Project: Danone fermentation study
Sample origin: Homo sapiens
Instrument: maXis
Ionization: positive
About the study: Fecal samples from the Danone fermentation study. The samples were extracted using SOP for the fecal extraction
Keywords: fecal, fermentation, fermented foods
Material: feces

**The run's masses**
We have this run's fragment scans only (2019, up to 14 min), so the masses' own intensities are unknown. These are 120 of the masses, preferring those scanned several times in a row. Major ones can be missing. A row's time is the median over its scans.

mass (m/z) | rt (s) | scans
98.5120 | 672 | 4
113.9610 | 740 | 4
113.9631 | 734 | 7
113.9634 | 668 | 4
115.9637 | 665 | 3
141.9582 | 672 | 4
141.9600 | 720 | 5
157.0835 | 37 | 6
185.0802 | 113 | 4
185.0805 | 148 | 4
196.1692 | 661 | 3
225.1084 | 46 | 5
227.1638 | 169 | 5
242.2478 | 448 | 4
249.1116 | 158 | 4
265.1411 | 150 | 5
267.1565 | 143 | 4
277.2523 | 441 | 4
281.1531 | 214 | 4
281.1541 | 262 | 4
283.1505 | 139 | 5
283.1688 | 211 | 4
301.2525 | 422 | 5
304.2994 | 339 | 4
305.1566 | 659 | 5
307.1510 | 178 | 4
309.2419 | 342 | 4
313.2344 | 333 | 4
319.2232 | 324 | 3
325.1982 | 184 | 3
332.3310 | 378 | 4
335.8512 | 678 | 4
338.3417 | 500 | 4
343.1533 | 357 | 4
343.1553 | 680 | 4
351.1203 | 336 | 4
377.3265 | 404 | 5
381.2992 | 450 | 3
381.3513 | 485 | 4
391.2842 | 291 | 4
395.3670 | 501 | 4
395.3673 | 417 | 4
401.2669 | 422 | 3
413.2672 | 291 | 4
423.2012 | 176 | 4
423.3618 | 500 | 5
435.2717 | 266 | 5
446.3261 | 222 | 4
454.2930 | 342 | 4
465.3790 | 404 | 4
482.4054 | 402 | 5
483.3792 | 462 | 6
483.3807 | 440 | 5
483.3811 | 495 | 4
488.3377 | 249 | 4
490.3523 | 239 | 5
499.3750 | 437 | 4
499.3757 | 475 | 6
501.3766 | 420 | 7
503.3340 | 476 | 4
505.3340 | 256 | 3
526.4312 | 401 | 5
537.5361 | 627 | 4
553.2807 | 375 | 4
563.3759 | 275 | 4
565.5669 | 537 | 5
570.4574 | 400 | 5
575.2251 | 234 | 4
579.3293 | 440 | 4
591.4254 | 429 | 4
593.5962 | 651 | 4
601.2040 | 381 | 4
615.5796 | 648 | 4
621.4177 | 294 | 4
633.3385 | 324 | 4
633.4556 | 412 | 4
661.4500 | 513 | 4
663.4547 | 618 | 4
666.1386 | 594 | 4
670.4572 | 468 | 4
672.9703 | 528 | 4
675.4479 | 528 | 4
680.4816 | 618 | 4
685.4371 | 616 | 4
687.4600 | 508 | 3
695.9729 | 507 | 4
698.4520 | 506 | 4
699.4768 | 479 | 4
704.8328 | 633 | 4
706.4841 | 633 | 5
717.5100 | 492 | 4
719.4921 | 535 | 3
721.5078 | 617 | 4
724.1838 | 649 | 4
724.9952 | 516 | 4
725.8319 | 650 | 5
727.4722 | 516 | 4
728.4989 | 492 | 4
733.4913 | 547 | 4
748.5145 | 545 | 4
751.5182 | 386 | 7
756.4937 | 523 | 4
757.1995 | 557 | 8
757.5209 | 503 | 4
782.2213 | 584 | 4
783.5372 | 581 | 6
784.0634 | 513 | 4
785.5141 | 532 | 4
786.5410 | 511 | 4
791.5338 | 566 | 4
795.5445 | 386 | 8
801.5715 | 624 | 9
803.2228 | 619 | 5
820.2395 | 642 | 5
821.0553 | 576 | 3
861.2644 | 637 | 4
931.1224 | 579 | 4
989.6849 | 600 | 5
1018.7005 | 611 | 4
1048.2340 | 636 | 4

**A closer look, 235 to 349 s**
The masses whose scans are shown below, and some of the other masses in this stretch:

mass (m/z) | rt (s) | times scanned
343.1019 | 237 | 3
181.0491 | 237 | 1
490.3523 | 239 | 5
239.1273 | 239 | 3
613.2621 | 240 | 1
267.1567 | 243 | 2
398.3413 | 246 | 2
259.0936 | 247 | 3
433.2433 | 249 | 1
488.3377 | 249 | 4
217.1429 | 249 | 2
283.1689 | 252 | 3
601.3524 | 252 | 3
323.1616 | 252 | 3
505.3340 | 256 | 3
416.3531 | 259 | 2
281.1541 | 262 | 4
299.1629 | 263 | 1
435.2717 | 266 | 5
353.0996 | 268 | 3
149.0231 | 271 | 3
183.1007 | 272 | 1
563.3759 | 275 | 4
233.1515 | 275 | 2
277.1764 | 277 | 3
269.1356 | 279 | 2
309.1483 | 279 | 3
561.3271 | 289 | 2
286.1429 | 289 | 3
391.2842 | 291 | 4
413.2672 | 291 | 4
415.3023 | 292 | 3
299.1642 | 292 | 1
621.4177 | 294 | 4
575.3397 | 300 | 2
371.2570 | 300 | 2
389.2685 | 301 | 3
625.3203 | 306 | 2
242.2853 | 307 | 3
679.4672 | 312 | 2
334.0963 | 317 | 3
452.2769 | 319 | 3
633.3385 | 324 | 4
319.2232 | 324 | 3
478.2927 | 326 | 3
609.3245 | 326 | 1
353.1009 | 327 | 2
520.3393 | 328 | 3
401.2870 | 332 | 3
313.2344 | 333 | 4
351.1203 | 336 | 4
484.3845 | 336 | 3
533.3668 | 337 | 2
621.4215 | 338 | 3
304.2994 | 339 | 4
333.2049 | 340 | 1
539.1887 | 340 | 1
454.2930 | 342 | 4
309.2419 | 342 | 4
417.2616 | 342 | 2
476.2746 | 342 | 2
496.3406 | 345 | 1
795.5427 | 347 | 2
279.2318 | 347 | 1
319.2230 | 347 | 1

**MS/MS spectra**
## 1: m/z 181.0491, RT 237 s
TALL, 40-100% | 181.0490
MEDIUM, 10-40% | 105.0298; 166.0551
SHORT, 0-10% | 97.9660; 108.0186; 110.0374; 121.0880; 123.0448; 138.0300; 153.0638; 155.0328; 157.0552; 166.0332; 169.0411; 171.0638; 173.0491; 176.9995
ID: Tentative composition C9H9O4+. A better scan would help confirm this.

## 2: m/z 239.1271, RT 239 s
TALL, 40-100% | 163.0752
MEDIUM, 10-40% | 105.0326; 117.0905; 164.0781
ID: Likely formula C13H18O4 ([M+H]+, ion C13H19O4+). Estimated probability 1.00. Likely class: Benzene and substituted derivatives.
Peak formulas, by exact mass: 105.0326 C7H5O+; 117.0905 C6H13O2+; 163.0752 C10H11O2+ loss of C3H8O2

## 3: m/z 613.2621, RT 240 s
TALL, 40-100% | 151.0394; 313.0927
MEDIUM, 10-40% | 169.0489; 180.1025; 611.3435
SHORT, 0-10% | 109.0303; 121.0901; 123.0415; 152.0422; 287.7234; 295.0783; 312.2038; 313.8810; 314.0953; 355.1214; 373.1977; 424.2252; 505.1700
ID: Tentative composition C31H42NaO11+. Estimated probability 0.63.
Peak formulas, by exact mass: 123.0415 C5H8NaO2+; 151.0394 C8H7O3+; 169.0489 C8H9O4+; 295.0783 C12H16NaO7+; 313.0927 C14H17O8+; 373.1977 C20H30NaO5+

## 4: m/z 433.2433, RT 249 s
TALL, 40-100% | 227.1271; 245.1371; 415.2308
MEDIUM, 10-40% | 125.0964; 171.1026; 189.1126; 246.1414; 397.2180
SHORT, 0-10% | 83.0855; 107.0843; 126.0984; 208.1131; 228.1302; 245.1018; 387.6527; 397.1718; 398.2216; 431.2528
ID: Tentative composition C21H37O9+.
Peak formulas, by exact mass: 83.0855 C6H11+; 125.0964 C8H13O+; 189.1126 C9H17O4+; 227.1271 C12H19O4+; 245.1018 C11H17O6+; 245.1371 C12H21O5+; 415.2308 C21H35O8+ loss of H2O

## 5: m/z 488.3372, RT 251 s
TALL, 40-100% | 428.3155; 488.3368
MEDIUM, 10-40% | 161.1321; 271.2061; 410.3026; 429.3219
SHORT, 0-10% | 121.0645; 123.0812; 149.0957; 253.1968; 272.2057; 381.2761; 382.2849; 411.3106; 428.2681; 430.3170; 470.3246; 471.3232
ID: Likely formula C29H45NO5 ([M+H]+, ion C29H46NO5+). Estimated probability 0.94. Likely class: Steroids and steroid derivatives.
Peak formulas, by exact mass: 121.0645 C8H9O+; 123.0812 C8H11O+; 149.0957 C10H13O+; 161.1321 C12H17+; 271.2061 C19H27O+; 381.2761 C26H37O2+; 411.3106 C24H43O5+ loss of C5H3N; 428.3155 C27H42NO3+ loss of C2H4O2; 470.3246 C29H44NO4+ loss of H2O; 488.3368 precursor

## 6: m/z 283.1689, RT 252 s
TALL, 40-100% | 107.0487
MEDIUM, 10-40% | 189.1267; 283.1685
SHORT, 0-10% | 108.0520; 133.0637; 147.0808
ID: Composition C19H23O2+; not identified further. Estimated probability 1.00.
Peak formulas, by exact mass: 107.0487 C7H7O+; 133.0637 C9H9O+; 147.0808 C10H11O+; 189.1267 C13H17O+ loss of C6H6O; 283.1685 precursor

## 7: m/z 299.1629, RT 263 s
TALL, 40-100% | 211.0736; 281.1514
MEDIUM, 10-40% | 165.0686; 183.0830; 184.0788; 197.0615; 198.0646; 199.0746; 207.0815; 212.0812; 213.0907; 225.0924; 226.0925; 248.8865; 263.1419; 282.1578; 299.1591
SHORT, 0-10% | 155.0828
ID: Tentative composition C19H23O3+. Another ion of the same compound would help confirm this.

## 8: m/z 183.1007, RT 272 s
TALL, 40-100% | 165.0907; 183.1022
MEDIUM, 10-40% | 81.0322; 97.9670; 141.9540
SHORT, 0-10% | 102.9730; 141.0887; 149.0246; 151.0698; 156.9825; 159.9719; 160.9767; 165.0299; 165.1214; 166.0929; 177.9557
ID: Tentative composition C10H15O3+. May be an in-source fragment.

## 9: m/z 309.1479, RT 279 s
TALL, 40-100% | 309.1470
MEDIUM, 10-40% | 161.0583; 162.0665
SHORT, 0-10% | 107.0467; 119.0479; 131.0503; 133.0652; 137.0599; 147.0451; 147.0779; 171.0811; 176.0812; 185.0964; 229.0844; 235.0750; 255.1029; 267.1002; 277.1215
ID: Composition C20H21O3+; not identified further. Estimated probability 0.98.
Peak formulas, by exact mass: 133.0652 C9H9O+; 137.0599 C8H9O2+; 162.0665 C10H10O2+•; 171.0811 C12H11O+; 185.0964 C13H13O+; 229.0844 C14H13O3+ loss of C6H8; 235.0750 C16H11O2+ loss of C4H10O; 267.1002 C17H15O3+ loss of C3H6; 277.1215 C19H17O2+ loss of CH4O; 309.1470 precursor

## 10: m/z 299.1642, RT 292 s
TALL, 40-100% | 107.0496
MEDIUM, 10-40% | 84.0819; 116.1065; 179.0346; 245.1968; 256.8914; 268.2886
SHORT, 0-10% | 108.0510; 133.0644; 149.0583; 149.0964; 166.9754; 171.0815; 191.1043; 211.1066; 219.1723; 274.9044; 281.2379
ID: Low-mass fragments fit 149.0964 C10H13O+, 107.0496 C7H7O+.

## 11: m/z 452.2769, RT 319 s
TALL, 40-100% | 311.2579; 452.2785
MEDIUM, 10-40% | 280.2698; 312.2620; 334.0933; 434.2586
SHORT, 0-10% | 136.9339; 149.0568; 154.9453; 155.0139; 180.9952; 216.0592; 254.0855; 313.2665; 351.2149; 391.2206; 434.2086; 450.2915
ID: lysophosphatidylethanolamine; LPE 16:1; C21H42NO7P; [M+H]+.
Peak formulas, by exact mass: 311.2579 C19H35O3+; 452.2785 precursor

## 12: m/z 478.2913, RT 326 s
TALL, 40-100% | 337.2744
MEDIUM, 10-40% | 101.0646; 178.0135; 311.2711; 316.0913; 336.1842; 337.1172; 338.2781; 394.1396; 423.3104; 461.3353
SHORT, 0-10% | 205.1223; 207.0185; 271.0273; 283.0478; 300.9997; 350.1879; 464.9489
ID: LPE 18:2, C23H44NO7P, [M+H]+; lysophosphatidylethanolamine by its class-specific fragments. Double-bond position and branching are not determined.
Peak formulas, by exact mass: 205.1223 C13H17O2+; 337.2744 C21H37O3+

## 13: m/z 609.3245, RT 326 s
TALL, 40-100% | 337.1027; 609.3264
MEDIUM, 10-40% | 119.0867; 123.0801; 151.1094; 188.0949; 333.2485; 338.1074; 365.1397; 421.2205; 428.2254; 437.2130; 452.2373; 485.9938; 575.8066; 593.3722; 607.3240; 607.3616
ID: Tentative composition C30H50NaO11+. Another ion of the same compound would help confirm this.

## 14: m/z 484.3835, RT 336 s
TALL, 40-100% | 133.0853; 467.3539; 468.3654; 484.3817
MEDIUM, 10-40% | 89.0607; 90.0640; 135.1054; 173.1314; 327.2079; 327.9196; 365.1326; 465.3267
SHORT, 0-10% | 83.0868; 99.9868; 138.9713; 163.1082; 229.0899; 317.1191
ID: Composition C24H54NO8+; not identified further. A better scan would help confirm this.

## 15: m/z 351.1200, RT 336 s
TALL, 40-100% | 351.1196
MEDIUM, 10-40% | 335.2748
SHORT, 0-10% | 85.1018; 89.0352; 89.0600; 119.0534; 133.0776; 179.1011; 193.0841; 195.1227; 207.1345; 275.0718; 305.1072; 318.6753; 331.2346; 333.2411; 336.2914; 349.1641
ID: Composition C19H20NaO5+; not identified further. Another ion of the same compound would help confirm this.

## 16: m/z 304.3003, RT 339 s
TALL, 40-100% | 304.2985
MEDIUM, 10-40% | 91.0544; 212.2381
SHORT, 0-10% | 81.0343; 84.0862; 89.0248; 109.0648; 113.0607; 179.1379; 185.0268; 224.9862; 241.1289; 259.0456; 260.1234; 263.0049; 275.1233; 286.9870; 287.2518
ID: [M]+ of C21H38N; a weak lead is Benzododecinium, CCCCCCCCCCCC[N+](C)(C)Cc1ccccc1 or something close to it.

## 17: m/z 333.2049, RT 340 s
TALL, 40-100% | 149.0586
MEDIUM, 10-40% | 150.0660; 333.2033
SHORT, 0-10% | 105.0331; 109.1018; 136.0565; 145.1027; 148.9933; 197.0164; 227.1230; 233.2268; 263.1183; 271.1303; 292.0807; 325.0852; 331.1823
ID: Tentative composition C20H29O4+. A better scan would help confirm this. Estimated probability 0.80.
Peak formulas, by exact mass: 105.0331 C7H5O+; 109.1018 C8H13+; 149.0586 C9H9O2+; 233.2268 C17H29+ loss of C3O4; 333.2033 precursor

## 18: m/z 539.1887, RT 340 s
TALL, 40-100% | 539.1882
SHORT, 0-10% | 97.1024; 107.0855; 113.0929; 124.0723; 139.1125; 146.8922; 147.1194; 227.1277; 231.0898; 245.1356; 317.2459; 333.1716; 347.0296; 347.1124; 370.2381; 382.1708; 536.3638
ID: Tentative composition C27H32NaO10+. Another ion of the same compound would help confirm this.

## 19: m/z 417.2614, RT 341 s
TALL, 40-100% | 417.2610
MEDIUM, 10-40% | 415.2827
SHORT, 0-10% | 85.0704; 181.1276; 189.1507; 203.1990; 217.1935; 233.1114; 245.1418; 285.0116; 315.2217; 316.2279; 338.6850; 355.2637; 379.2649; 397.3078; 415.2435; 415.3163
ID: Tentative composition C23H38NaO5+. A better scan would help confirm this.

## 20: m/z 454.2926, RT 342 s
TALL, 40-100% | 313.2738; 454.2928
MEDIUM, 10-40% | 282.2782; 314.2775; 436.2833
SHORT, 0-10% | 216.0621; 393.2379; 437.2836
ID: Lipid: LPE 16:0 (C21H44NO7P, [M+H]+).
Peak formulas, by exact mass: 216.0621 C5H15NO6P+; 282.2782 C18H36NO+; 313.2738 C19H37O3+; 393.2379 C19H38O6P+ loss of C2H7NO; 436.2833 C21H43NO6P+ loss of H2O; 454.2928 precursor

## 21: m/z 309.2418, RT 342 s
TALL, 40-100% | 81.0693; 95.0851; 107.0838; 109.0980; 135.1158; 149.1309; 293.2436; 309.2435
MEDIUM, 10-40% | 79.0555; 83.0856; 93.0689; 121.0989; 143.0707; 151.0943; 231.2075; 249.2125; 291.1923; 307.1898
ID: Composition C19H33O3+; not identified further. A better scan would help confirm this. Much of the strong signal is not assigned to this ion.

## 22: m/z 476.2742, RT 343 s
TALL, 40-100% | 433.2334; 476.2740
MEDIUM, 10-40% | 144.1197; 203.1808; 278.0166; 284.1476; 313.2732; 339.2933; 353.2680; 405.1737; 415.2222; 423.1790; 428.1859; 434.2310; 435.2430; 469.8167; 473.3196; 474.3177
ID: Comes out with scan 20, and the two masses fit one molecule, C21H44NO7P, as [M+H]+ there and [M+Na]+ here. Tentatively the lipid LPE 16:0 (C21H44NO7P, [M+Na]+).

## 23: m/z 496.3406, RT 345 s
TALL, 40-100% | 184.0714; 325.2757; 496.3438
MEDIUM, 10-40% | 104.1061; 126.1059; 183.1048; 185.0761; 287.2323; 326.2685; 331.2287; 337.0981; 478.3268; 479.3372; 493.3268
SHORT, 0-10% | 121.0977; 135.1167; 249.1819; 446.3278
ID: Low-mass fragments fit 135.1167 C10H15+, 104.1061 C5H14NO+.

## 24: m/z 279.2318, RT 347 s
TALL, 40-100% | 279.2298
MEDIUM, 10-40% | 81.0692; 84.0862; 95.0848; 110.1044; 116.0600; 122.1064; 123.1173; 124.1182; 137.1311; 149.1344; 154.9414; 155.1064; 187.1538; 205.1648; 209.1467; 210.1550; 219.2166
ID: Composition C18H31O2+; not identified further.

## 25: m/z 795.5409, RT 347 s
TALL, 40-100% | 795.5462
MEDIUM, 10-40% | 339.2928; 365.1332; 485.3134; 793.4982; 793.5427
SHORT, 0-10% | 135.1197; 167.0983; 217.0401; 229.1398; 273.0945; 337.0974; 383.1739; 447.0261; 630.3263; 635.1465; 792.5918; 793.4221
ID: Tentative composition C39H80NaO14+. Another ion of the same compound would help confirm this.

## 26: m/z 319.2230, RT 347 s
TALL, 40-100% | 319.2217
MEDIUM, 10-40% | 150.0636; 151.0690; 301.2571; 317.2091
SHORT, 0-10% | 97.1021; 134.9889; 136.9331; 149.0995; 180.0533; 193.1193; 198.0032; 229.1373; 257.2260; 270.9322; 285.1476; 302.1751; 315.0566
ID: Tentative composition C18H32NaO3+. A better scan would help confirm this.

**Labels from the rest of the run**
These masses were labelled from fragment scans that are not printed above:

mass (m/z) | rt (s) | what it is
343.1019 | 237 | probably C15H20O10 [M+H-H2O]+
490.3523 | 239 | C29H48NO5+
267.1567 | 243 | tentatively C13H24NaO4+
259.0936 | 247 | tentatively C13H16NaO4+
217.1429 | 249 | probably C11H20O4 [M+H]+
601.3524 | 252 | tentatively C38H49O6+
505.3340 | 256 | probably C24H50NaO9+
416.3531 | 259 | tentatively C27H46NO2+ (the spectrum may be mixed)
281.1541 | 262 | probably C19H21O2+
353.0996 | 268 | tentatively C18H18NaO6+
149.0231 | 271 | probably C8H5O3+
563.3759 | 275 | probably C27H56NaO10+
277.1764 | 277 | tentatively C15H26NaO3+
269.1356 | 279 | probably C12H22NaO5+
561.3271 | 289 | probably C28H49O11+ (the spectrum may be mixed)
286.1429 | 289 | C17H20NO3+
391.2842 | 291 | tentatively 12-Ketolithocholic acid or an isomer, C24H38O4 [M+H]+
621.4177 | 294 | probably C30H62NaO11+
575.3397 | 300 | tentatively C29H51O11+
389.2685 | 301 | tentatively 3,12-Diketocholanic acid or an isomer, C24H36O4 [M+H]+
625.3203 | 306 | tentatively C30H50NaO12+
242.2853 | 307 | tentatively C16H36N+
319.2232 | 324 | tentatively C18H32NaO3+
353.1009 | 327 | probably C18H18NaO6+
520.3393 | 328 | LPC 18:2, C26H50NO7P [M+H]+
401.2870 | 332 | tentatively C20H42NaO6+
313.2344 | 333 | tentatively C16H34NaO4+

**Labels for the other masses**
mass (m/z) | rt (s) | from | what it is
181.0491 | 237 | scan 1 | tentatively C9H9O4+
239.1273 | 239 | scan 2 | probably C13H18O4 [M+H]+
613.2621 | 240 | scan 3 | tentatively C31H42NaO11+
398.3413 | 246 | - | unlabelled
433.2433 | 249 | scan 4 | tentatively C21H37O9+
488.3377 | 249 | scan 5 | probably C29H45NO5 [M+H]+
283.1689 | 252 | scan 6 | C19H23O2+
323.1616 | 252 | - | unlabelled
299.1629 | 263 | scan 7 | tentatively C19H23O3+
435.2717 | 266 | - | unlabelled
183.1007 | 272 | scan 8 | tentatively C10H15O3+
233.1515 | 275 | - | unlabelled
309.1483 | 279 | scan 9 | C20H21O3+
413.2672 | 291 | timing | probably [M+Na]+ of the molecule that gives 391.2842 (tentatively 12-Ketolithocholic acid or an isomer)
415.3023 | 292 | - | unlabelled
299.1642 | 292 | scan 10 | unlabelled
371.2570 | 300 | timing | probably [M+H-H2O]+ of the molecule that gives 389.2685 (tentatively 3,12-Diketocholanic acid or an isomer)
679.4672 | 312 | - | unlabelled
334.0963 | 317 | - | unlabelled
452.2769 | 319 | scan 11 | LPE 16:1, C21H42NO7P [M+H]+
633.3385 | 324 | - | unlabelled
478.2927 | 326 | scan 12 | LPE 18:2, C23H44NO7P [M+H]+
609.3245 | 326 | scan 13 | tentatively C30H50NaO11+
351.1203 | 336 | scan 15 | probably C19H20NaO5+
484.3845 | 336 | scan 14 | probably C24H54NO8+
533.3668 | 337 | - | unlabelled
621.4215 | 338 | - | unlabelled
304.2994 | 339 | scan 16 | tentatively Benzododecinium or an isomer, C21H38N [M]+, usually a lab contaminant
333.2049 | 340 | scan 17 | tentatively C20H29O4+
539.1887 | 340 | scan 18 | tentatively C27H32NaO10+
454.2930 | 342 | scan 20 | LPE 16:0, C21H44NO7P [M+H]+
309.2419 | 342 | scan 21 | probably C19H33O3+ (the spectrum may be mixed)
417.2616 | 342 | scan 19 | tentatively C23H38NaO5+
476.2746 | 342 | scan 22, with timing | probably [M+Na]+ of the molecule that gives 454.2930 (LPE 16:0)
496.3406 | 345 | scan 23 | unlabelled
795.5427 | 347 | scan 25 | tentatively C39H80NaO14+
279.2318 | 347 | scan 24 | probably C18H31O2+
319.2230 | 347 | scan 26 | tentatively C18H32NaO3+

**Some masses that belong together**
- At 291 s, 2 masses probably come from one molecule, tentatively 12-Ketolithocholic acid or an isomer (C24H38O4): 391.2842 [M+H]+ and 413.2672 [M+Na]+.
- At 301 s, 2 masses probably come from one molecule, tentatively 3,12-Diketocholanic acid or an isomer (C24H36O4): 389.2685 [M+H]+ and 371.2570 [M+H-H2O]+.
- At 342 s, 2 masses probably come from one molecule, LPE 16:0 (C21H44NO7P): 454.2930 [M+H]+ and 476.2746 [M+Na]+.